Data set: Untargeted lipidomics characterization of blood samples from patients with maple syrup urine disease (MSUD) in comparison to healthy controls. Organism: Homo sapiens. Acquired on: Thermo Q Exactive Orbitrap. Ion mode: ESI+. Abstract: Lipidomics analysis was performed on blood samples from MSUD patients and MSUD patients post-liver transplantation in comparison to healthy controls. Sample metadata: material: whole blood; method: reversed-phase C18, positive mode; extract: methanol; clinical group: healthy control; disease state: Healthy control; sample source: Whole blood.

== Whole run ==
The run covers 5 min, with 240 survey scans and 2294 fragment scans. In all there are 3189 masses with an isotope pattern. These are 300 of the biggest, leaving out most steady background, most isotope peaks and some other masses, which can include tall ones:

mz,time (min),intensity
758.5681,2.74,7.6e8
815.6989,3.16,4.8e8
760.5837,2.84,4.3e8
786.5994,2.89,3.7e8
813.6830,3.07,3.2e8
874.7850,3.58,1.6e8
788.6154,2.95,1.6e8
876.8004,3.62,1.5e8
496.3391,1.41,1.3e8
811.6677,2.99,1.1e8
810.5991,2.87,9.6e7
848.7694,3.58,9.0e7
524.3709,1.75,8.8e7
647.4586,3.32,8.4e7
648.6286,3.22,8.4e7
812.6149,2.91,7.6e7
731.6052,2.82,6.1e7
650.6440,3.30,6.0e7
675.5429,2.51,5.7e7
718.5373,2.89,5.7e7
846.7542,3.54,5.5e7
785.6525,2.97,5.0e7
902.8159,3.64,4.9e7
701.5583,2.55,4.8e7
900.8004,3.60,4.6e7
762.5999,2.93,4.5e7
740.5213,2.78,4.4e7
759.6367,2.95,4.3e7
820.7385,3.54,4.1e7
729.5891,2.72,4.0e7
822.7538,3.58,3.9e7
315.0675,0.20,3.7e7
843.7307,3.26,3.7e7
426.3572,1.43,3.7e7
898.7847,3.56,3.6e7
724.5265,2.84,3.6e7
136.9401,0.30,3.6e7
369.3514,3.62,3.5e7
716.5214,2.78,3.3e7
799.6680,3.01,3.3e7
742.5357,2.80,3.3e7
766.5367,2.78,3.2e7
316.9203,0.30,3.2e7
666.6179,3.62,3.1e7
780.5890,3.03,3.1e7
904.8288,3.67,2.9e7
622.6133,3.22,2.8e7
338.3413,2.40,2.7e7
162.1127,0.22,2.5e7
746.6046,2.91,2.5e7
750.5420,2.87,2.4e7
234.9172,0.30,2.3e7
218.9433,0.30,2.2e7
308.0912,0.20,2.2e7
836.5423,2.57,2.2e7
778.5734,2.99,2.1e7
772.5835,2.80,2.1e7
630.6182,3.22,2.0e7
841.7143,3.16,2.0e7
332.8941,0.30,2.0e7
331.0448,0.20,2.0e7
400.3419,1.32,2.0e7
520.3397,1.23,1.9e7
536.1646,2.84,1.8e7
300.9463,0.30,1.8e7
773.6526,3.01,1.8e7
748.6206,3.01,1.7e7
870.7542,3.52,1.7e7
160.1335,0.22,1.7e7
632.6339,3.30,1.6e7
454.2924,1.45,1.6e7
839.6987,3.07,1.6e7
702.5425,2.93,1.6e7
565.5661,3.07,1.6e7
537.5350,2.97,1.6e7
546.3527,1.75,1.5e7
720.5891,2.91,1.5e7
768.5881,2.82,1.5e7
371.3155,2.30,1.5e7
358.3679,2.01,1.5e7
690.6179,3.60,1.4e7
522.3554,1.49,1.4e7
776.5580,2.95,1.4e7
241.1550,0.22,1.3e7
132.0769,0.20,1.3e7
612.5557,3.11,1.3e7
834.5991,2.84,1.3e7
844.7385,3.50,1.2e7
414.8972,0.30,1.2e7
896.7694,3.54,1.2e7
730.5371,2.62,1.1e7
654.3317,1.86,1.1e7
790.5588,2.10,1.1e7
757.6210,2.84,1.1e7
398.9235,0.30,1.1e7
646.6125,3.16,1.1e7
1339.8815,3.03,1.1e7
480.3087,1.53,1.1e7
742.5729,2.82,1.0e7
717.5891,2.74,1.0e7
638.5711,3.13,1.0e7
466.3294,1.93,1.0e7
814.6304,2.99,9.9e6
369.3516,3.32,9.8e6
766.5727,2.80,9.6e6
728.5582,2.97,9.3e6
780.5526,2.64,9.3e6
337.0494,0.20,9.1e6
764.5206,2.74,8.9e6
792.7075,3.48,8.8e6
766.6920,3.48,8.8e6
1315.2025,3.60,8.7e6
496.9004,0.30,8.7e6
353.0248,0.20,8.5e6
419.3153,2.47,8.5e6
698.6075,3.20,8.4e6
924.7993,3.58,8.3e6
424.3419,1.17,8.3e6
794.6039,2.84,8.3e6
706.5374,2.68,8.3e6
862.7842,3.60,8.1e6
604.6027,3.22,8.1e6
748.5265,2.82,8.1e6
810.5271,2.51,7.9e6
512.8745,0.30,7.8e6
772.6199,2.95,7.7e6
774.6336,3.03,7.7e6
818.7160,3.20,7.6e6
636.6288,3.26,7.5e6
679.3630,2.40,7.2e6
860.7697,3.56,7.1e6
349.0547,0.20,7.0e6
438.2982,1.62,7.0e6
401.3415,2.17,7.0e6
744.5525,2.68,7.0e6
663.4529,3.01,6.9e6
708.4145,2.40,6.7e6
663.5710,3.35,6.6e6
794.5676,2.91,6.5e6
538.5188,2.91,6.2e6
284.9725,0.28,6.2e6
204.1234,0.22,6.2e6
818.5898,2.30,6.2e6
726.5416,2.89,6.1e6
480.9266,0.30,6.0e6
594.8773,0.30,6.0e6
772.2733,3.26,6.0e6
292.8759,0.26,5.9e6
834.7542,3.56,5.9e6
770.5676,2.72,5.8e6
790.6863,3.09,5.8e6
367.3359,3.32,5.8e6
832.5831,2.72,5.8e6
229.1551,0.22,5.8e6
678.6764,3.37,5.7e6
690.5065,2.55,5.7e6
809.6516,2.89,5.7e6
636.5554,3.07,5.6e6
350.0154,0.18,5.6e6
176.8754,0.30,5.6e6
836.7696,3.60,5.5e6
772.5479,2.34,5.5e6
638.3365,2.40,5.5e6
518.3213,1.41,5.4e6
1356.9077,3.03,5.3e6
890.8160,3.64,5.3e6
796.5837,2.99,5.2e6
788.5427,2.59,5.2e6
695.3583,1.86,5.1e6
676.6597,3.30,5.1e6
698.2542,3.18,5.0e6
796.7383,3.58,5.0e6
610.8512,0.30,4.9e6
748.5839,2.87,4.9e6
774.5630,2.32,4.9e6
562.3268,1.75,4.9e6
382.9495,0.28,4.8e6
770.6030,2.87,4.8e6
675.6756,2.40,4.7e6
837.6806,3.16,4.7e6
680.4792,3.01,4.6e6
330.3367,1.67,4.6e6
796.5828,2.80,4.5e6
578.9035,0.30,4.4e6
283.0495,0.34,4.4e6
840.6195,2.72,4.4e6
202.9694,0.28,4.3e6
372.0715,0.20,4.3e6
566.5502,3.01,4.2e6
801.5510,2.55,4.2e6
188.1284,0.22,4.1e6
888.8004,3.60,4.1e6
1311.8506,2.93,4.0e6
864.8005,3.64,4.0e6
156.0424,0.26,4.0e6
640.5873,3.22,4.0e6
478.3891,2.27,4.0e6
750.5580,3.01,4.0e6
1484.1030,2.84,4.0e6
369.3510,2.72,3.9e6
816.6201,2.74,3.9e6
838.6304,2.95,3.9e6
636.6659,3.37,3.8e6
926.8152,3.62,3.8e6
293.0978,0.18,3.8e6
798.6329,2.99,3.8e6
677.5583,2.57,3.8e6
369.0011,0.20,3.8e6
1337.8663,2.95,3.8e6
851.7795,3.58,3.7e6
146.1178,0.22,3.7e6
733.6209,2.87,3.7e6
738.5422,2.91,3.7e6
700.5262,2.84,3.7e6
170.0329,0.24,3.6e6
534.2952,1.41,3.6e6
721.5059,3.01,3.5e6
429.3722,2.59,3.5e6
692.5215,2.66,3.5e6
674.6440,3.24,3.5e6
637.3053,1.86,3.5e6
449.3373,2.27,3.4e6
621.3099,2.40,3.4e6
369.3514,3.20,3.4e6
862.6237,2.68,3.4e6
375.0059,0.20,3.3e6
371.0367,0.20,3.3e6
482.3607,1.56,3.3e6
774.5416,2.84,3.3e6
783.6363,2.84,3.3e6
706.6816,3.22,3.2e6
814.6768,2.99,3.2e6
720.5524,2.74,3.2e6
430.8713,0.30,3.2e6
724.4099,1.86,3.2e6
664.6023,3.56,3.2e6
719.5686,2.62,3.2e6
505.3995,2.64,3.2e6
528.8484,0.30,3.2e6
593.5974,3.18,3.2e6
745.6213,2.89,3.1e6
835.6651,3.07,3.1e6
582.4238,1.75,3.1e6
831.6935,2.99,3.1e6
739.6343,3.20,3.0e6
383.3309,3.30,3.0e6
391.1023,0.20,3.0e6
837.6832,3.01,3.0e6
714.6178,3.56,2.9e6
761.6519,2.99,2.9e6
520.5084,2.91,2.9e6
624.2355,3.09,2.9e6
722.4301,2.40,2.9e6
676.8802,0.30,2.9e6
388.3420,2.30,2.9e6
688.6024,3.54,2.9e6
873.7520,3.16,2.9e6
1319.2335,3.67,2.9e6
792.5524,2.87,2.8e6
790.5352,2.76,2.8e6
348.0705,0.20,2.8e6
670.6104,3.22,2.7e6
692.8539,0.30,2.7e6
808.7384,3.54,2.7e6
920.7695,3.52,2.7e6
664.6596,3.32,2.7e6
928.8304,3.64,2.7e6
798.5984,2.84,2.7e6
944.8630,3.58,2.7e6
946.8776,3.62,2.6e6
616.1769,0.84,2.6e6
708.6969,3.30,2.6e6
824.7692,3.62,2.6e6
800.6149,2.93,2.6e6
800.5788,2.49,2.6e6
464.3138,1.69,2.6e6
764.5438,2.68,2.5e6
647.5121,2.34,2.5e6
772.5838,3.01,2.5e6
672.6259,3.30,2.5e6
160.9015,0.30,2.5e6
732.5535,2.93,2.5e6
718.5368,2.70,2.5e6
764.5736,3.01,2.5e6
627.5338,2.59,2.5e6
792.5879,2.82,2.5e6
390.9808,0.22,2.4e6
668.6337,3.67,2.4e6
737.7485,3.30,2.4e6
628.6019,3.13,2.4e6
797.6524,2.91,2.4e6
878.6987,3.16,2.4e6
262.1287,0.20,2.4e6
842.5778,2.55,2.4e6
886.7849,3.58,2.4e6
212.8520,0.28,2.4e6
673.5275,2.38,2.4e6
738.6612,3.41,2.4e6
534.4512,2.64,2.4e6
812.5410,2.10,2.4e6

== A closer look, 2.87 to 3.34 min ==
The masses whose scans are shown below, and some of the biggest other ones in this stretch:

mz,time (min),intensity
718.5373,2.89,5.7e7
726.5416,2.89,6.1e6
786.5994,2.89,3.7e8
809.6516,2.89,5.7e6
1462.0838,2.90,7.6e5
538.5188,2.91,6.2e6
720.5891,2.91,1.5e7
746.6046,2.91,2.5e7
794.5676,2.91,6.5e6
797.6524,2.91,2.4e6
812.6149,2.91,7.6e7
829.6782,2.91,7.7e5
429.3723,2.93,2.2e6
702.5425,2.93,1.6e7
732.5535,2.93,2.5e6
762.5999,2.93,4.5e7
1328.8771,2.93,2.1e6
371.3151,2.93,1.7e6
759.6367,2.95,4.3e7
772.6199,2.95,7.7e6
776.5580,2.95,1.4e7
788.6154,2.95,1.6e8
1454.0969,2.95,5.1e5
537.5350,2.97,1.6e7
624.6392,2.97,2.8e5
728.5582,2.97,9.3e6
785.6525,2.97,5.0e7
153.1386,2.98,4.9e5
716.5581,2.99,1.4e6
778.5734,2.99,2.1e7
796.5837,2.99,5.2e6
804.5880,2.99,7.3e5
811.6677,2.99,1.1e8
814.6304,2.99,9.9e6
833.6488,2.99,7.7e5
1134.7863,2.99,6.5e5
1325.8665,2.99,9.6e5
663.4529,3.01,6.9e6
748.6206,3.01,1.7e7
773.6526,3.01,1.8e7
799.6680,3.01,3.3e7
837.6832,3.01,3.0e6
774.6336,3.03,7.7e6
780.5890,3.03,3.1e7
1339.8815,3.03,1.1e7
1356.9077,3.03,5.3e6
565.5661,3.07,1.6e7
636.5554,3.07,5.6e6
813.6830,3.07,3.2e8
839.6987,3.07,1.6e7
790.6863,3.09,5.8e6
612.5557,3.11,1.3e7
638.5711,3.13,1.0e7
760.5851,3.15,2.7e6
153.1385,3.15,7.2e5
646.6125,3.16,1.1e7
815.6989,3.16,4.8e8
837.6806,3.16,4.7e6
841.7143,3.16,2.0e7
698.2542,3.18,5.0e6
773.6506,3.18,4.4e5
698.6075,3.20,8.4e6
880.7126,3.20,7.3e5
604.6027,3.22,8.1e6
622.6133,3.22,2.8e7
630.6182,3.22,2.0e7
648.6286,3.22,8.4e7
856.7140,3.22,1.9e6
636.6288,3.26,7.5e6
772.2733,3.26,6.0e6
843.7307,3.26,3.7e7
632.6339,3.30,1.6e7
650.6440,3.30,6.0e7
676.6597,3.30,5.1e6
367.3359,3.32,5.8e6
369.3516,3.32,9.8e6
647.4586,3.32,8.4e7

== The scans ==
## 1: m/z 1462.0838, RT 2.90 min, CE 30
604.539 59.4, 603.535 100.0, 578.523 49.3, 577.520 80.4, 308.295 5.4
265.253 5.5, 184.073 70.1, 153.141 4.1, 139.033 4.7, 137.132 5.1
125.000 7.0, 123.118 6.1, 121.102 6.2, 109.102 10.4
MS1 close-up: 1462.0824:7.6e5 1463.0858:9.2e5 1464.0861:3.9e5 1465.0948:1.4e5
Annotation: Ion formula probably C78H156N2NaO16P2+. Another ion of the same compound would help confirm this. Some main peaks are unassigned, so the spectrum may be mixed.

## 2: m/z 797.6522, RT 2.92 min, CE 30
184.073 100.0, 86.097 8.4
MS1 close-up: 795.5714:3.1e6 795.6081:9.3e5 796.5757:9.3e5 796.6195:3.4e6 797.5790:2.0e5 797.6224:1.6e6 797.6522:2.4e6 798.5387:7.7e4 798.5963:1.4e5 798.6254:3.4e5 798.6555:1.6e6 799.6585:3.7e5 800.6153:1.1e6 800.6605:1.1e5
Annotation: Composition C46H90N2O6P+; not identified further.

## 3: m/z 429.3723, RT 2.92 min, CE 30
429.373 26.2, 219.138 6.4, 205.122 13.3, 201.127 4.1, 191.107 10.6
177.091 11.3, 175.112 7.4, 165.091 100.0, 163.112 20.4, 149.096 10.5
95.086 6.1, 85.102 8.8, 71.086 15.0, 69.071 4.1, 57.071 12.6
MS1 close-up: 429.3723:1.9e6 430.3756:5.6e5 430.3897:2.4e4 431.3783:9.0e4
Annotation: Composition C29H49O2+; not identified further. (p = 0.99). Likely class: Prenol lipids.
Annotated peaks: 57.071 = C4H9+ | 69.071 = C5H9+ | 71.086 = C5H11+ | 85.102 = C6H13+ | 95.086 = C7H11+ | 149.096 = C10H13O+ | 163.112 = C11H15O+ | 165.091 = C10H13O2+ | 175.112 = C12H15O+ | 429.373 = C29H49O2+ precursor
Chance of each structure: 12% Cc1c(C)c2c(c(C)c1O)C=CC(C)(CCCC(C)CCCC(C)CCCC(C)C)O2 as [M+H]+ | 9% Tocopherylquinone, CC1=C(C)C(=O)C(CCC(C)(O)CCCC(C)CCCC(C)CCCC(C)C)=C(C)C1=O as [M+H-H2O]+ | 4% Cc1c(C)c2c(c(C)c1O)CCC(C)(CCCC(C)CCCC(C)CCCC(C)(C)O)O2 as [M+H-H2O]+ | 3% 13-hydroxy-alpha-tocopherol, Cc1c(C)c2c(c(C)c1O)CCC(C)(CCCC(C)CCCC(C)CCCC(C)CO)O2 as [M+H-H2O]+ | 72% other

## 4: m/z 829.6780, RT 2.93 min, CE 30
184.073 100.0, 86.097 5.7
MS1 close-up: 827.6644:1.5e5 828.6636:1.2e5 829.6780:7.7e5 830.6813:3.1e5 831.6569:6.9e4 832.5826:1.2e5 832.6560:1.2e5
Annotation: Ion formula probably C47H94N2O7P+. (p = 0.64).
Annotated peaks: 86.097 = C5H12N+ | 184.073 = C5H15NO4P+

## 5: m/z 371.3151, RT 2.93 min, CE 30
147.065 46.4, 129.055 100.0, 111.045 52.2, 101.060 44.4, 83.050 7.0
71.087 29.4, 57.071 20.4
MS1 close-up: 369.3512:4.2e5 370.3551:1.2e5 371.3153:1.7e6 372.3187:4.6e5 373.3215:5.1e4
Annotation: Di(2-ethylhexyl) adipate, C22H42O4, [M+H]+, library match (level 2). SMILES CCCCC(CC)COC(=O)CCCCC(=O)OCC(CC)CCCC.
Annotated peaks: 57.071 = C4H9+ (*CCCC) | 71.087 = C5H11+ | 83.050 = C5H7O+ | 101.060 = C5H9O2+ | 111.045 = C6H7O2+ | 129.055 = C6H9O3+ | 147.065 = C6H11O4+

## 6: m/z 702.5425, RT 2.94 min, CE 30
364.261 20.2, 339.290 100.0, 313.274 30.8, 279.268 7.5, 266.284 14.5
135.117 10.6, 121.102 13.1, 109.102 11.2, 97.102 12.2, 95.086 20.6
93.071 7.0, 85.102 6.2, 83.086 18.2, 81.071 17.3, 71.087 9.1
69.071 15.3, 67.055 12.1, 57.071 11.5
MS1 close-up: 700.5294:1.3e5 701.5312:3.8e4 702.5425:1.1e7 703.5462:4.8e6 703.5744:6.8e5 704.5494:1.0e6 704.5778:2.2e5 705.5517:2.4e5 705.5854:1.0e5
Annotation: Composition C39H77NO7P+; not identified further.

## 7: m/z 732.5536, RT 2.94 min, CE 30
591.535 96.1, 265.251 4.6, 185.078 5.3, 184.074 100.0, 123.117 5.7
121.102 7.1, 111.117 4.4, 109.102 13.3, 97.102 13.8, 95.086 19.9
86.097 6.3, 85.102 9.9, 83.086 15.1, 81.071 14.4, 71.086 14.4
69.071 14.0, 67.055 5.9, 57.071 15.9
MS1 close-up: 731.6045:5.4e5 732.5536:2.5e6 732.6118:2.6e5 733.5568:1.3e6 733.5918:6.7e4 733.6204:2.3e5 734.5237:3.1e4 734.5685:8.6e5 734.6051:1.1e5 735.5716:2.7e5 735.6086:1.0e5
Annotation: Composition C40H79NO8P+; not identified further. (p = 1.00). Likely class: Glycerophospholipids.
Annotated peaks: 57.071 = C4H9+ | 67.055 = C5H7+ | 69.071 = C5H9+ | 71.086 = C5H11+ | 81.071 = C6H9+ | 83.086 = C6H11+ | 85.102 = C6H13+ | 86.097 = C5H12N+ | 95.086 = C7H11+ | 97.102 = C7H13+ | 109.102 = C8H13+ | 111.117 = C8H15+ | 121.102 = C9H13+ | 123.117 = C9H15+ | 184.074 = C5H15NO4P+

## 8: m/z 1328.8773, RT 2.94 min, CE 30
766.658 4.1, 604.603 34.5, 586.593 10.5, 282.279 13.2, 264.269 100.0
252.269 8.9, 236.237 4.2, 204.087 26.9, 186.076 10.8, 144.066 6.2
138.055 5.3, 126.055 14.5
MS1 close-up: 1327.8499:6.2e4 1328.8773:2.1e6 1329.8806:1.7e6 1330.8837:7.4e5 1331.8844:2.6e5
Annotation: Composition C66H126N3O23+; not identified further. Another ion of the same compound would help confirm this.

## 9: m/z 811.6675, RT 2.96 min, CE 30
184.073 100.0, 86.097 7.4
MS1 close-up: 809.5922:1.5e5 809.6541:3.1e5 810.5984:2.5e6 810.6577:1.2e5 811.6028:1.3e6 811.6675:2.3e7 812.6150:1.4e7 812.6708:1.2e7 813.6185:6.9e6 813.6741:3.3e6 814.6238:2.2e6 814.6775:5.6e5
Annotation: Lipid: SM 42:3;O2 (C47H91N2O6P, [M+H]+). Only the total of carbons and double bonds is known.
Annotated peaks: 86.097 = C5H12N+

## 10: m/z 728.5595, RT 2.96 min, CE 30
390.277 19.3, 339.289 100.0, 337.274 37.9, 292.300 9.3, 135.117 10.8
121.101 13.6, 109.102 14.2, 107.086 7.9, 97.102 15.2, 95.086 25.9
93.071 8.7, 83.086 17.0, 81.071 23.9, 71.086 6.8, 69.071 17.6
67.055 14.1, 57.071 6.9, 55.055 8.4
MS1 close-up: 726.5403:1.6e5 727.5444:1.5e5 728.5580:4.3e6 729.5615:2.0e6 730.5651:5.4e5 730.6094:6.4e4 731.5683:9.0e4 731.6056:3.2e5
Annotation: Composition C41H79NO7P+; not identified further.

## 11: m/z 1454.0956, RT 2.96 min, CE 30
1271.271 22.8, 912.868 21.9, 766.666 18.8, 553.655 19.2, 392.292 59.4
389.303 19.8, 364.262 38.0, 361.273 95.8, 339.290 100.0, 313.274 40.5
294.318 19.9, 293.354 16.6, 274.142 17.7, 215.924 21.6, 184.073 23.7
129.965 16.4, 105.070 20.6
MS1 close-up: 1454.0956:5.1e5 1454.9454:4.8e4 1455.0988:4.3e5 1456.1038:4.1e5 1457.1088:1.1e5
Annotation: Ion formula probably C80H156N2NaO14P2+.
Annotated peaks: 105.070 = C8H9+ | 215.924 = C3HNNaO5P2+ | 294.318 = C20H40N+ | 313.274 = C19H37O3+ | 339.290 = C19H40NaO3+ | 361.273 = C21H38NaO3+ | 389.303 = C20H41N2O5+

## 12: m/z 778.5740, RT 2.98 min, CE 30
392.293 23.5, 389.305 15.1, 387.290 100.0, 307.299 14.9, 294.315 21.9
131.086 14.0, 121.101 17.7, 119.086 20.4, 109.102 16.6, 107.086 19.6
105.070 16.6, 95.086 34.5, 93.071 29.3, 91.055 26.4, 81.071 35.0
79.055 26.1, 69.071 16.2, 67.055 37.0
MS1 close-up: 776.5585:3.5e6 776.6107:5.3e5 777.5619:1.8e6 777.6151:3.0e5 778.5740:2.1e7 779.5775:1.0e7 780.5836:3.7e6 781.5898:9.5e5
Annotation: Composition C45H81NO7P+; not identified further. (p = 1.00).
Annotated peaks: 67.055 = C5H7+ | 69.071 = C5H9+ | 79.055 = C6H7+ | 81.071 = C6H9+ | 91.055 = C7H7+ | 93.071 = C7H9+ | 95.086 = C7H11+ | 105.070 = C8H9+ | 107.086 = C8H11+ | 109.102 = C8H13+ | 119.086 = C9H11+ | 121.101 = C9H13+ | 131.086 = C10H11+ | 392.293 = C24H40O4+•

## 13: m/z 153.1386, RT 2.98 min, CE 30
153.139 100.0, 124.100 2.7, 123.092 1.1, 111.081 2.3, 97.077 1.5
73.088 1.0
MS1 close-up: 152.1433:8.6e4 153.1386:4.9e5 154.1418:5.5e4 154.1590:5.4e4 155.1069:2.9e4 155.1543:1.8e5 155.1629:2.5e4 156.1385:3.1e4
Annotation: Composition C9H17N2+; not identified further. (p = 0.97).
Annotated peaks: 97.077 = C5H9N2+ | 123.092 = C7H11N2+ | 153.139 = C9H17N2+ precursor

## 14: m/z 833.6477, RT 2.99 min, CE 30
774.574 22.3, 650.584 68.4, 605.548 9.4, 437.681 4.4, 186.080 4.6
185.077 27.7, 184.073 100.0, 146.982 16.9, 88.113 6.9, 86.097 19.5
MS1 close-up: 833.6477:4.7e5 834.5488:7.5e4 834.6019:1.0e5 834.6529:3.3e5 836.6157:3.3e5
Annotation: Elutes with scan 9, and the two masses fit one molecule, C47H91N2O6P, as [M+H]+ there and [M+Na]+ here. The ion is then C47H91N2NaO6P+.
Annotated peaks: 86.097 = C5H12N+ | 88.113 = C5H14N+

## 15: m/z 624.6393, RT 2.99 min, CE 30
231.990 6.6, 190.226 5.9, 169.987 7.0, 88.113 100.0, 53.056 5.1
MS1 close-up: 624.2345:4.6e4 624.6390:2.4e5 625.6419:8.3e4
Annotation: Candidate ion formulas, none certain: C39H82N3O2+ 0.12. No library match.

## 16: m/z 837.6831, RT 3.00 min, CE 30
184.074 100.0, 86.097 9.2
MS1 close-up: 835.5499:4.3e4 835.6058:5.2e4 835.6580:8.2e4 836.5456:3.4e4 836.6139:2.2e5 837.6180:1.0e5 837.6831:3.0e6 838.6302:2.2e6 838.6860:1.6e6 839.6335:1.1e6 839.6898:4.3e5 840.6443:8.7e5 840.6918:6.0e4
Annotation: Ion C49H94N2O6P+, likely [M+H]+ of C49H93N2O6P; structure open. (p = 0.83).
Annotated peaks: 86.097 = C5H12N+ | 184.074 = C5H15NO4P+

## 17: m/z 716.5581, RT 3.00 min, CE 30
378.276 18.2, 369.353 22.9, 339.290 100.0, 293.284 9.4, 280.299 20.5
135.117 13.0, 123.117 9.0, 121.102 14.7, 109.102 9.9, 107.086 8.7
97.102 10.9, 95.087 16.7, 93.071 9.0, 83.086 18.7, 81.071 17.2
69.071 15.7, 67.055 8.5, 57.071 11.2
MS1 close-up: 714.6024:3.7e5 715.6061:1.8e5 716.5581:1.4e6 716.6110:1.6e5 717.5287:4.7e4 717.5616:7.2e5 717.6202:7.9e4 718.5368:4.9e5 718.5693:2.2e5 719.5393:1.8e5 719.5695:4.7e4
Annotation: Composition C40H79NO7P+; not identified further. (p = 1.00). Likely class: Glycerophospholipids.
Annotated peaks: 57.071 = C4H9+ | 67.055 = C5H7+ | 69.071 = C5H9+ | 81.071 = C6H9+ | 83.086 = C6H11+ | 93.071 = C7H9+ | 95.087 = C7H11+ | 97.102 = C7H13+ | 107.086 = C8H11+ | 109.102 = C8H13+ | 121.102 = C9H13+ | 123.117 = C9H15+ | 135.117 = C10H15+ | 369.353 = C27H45+

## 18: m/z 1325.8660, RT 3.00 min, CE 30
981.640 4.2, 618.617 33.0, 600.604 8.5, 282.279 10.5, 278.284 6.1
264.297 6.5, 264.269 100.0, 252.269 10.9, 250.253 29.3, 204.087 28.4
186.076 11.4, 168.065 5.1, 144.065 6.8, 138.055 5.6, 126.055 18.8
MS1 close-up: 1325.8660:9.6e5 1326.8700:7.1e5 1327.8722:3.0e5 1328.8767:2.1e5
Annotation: Ion formula probably C67H125N2O23+. This scan alone may not settle the call.

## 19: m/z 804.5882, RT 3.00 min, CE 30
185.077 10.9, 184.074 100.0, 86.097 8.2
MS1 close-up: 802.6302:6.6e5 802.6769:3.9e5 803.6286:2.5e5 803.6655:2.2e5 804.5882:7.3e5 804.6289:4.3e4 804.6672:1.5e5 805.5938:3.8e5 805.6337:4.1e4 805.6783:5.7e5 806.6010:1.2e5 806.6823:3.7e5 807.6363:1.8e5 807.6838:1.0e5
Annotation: Ion formula probably C47H83NO7P+. (p = 0.58).
Annotated peaks: 86.097 = C5H12N+ | 184.074 = C5H15NO4P+

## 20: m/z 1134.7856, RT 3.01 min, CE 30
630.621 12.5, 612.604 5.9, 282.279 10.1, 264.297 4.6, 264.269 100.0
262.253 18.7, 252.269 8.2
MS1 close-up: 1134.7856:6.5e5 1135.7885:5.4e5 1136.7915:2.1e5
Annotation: Composition C60H112NO18+; not identified further. This scan alone may not settle the call.

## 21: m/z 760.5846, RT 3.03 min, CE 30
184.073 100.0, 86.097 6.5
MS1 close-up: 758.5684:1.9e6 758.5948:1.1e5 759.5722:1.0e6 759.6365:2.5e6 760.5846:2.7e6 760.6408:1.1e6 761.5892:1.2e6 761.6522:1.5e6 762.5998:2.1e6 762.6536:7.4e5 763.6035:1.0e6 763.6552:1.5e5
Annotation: phosphatidylcholine; PC 34:1; C42H82NO8P; [M+H]+. Only the total of carbons and double bonds is known.
Annotated peaks: 86.097 = C5H12N+ | 184.073 = C5H15NO4P+

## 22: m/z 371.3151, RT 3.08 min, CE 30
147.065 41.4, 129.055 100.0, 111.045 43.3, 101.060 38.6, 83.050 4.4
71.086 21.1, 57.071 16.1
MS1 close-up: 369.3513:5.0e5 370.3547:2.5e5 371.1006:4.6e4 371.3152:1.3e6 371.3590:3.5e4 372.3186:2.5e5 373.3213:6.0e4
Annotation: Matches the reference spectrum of Di(2-ethylhexyl) adipate. Formula C22H42O4, ion [M+H]+, structure C(OC(=O)CCCCC(=O)OCC(CC)CCCC)C(CC)CCCC. No standard was run, so an isomer is possible. Class: Fatty Acyls.
Annotated peaks: 57.071 = C4H9+ (*CCCC) | 71.086 = C5H11+ | 83.050 = C5H7O+ | 101.060 = C5H9O2+ | 111.045 = C6H7O2+ | 129.055 = C6H9O3+ | 147.065 = C6H11O4+

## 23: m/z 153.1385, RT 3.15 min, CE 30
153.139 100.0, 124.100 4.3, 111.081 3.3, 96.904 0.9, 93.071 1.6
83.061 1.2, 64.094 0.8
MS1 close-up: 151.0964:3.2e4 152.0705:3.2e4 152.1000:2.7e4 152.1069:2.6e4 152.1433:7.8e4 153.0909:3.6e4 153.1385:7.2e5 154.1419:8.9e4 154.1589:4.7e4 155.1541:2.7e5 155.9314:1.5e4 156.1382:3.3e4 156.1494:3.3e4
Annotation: Composition C9H17N2+; not identified further. (p = 0.96).
Annotated peaks: 83.061 = C4H7N2+ | 93.071 = C7H9+ | 153.139 = C9H17N2+ precursor

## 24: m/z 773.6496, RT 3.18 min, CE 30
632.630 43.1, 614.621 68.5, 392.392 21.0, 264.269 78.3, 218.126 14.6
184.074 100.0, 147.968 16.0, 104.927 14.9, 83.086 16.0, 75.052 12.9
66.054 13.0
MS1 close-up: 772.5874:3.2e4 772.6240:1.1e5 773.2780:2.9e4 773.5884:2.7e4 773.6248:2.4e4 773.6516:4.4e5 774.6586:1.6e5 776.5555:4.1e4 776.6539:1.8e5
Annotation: Composition C44H90N2O6P+; not identified further. (p = 1.00). Likely class: Organic phosphoric acids and derivatives.
Annotated peaks: 83.086 = C6H11+ | 147.968 = C2HN2O4P+• | 184.074 = C5H15NO4P+ | 264.269 = C18H34N+ | 392.392 = C26H50NO+

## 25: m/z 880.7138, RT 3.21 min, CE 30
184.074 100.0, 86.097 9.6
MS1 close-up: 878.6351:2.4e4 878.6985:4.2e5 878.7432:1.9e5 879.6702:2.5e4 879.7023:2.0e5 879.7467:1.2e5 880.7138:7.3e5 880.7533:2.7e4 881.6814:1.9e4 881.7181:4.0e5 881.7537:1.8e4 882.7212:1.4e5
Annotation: ether phosphatidylcholine; PC O-44:4; C52H98NO7P; [M+H]+.
Annotated peaks: 86.097 = C5H12N+ | 184.074 = C5H15NO4P+

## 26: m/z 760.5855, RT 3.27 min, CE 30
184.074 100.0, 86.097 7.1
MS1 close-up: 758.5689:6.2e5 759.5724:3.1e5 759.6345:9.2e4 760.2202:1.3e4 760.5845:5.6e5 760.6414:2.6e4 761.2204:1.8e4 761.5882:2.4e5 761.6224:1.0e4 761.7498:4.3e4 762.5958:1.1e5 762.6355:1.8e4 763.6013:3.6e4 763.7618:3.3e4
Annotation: Lipid: PC 34:1 (C42H82NO8P, [M+H]+). Sum composition; the individual chains are not resolved.
Annotated peaks: 86.097 = C5H12N+ | 184.074 = C5H15NO4P+

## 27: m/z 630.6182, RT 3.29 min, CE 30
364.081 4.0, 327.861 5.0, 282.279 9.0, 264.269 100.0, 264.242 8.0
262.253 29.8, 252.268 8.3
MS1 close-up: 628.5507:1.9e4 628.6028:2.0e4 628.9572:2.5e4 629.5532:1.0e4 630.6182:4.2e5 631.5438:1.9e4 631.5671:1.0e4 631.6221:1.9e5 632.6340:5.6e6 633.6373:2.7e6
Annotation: Level 3: Cer 18:1;O2/24:1 | C42H81NO3 | [M+H-H2O]+.

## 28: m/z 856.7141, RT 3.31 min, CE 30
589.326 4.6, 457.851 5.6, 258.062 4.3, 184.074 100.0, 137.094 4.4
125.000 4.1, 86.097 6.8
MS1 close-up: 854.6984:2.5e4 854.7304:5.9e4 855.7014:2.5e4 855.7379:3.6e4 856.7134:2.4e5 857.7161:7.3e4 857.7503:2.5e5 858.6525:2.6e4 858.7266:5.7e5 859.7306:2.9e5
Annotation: ether phosphatidylcholine; PC O-42:2; C50H98NO7P; [M+H]+.
Annotated peaks: 86.097 = C5H12N+ | 125.000 = C2H6O4P+ | 184.074 = C5H15NO4P+

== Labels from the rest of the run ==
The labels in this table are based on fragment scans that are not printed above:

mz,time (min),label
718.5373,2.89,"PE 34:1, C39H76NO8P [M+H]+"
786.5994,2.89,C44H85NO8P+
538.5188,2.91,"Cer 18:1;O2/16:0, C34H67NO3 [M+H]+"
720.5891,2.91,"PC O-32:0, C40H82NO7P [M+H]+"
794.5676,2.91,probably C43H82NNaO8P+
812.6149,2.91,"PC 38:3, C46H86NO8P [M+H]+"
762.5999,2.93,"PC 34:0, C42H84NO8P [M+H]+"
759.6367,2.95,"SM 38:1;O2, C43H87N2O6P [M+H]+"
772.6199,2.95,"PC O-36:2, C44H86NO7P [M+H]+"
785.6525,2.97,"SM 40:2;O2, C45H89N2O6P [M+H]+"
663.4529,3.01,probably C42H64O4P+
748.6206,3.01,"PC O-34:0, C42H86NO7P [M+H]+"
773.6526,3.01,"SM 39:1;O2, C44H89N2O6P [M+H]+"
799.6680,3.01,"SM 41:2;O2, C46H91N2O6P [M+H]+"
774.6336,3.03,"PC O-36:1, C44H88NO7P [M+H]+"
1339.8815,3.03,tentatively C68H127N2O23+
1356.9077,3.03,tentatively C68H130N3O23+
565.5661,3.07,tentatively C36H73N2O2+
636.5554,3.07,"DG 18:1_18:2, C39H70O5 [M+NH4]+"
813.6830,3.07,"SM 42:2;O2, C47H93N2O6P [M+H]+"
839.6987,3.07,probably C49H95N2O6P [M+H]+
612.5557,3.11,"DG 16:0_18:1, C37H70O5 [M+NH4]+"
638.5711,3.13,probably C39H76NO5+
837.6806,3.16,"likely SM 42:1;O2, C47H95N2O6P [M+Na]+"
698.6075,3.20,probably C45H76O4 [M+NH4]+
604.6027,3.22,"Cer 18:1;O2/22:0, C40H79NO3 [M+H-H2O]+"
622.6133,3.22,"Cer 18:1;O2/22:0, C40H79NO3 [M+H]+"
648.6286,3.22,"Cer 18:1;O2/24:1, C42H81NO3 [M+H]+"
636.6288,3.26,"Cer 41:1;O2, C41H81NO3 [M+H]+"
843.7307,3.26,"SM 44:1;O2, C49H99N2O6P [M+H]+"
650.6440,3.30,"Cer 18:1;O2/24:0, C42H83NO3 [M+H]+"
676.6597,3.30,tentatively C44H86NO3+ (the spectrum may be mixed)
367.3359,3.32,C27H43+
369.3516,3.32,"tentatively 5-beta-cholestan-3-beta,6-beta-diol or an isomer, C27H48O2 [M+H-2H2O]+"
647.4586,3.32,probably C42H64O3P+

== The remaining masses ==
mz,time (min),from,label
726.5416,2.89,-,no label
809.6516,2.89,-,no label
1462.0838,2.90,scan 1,tentatively C78H156N2NaO16P2+ (the spectrum may be mixed)
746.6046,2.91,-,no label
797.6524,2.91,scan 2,probably C46H90N2O6P+
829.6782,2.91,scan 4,tentatively C47H94N2O7P+
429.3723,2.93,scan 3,C29H49O2+
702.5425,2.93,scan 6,probably C39H77NO7P+
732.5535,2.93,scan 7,C40H79NO8P+
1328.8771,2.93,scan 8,probably C66H126N3O23+
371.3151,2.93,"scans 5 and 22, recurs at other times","putatively Di(2-ethylhexyl) adipate, C22H42O4 [M+H]+, usually a lab contaminant (perhaps background, or a peak's tail)"
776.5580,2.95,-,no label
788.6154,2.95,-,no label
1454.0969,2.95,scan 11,tentatively C80H156N2NaO14P2+
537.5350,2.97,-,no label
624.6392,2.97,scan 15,no label
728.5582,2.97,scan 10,probably C41H79NO7P+
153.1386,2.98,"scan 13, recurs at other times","C9H17N2+ (perhaps background, or a peak's tail)"
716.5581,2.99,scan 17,C40H79NO7P+
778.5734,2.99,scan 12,C45H81NO7P+
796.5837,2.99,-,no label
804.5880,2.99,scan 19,tentatively C47H83NO7P+
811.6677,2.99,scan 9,"SM 42:3;O2, C47H91N2O6P [M+H]+"
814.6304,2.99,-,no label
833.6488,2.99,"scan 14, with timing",probably [M+Na]+ of the molecule that gives 811.6677 (SM 42:3;O2)
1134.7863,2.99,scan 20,probably C60H112NO18+
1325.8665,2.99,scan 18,tentatively C67H125N2O23+
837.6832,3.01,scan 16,probably C49H93N2O6P [M+H]+
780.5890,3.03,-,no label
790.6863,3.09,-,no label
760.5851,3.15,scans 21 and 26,"PC 34:1, C42H82NO8P [M+H]+"
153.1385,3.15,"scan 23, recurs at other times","C9H17N2+ (perhaps background, or a peak's tail)"
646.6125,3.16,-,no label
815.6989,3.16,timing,probably [M+H]+ of the molecule that gives 837.6806 (likely SM 42:1;O2)
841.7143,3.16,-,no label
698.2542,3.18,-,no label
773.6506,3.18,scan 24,C44H90N2O6P+
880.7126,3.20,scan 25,"PC O-44:4, C52H98NO7P [M+H]+"
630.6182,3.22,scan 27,"Cer 18:1;O2/24:1, C42H81NO3 [M+H-H2O]+"
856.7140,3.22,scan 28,"PC O-42:2, C50H98NO7P [M+H]+"
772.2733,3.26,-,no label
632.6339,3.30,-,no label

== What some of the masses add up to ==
- At 2.99 min, 2 masses probably come from one molecule, SM 42:3;O2 (C47H91N2O6P): 811.6677 [M+H]+ and 833.6488 [M+Na]+.
- At 3.16 min, 2 masses probably come from one molecule, likely SM 42:1;O2 (C47H95N2O6P): 837.6806 [M+Na]+ and 815.6989 [M+H]+.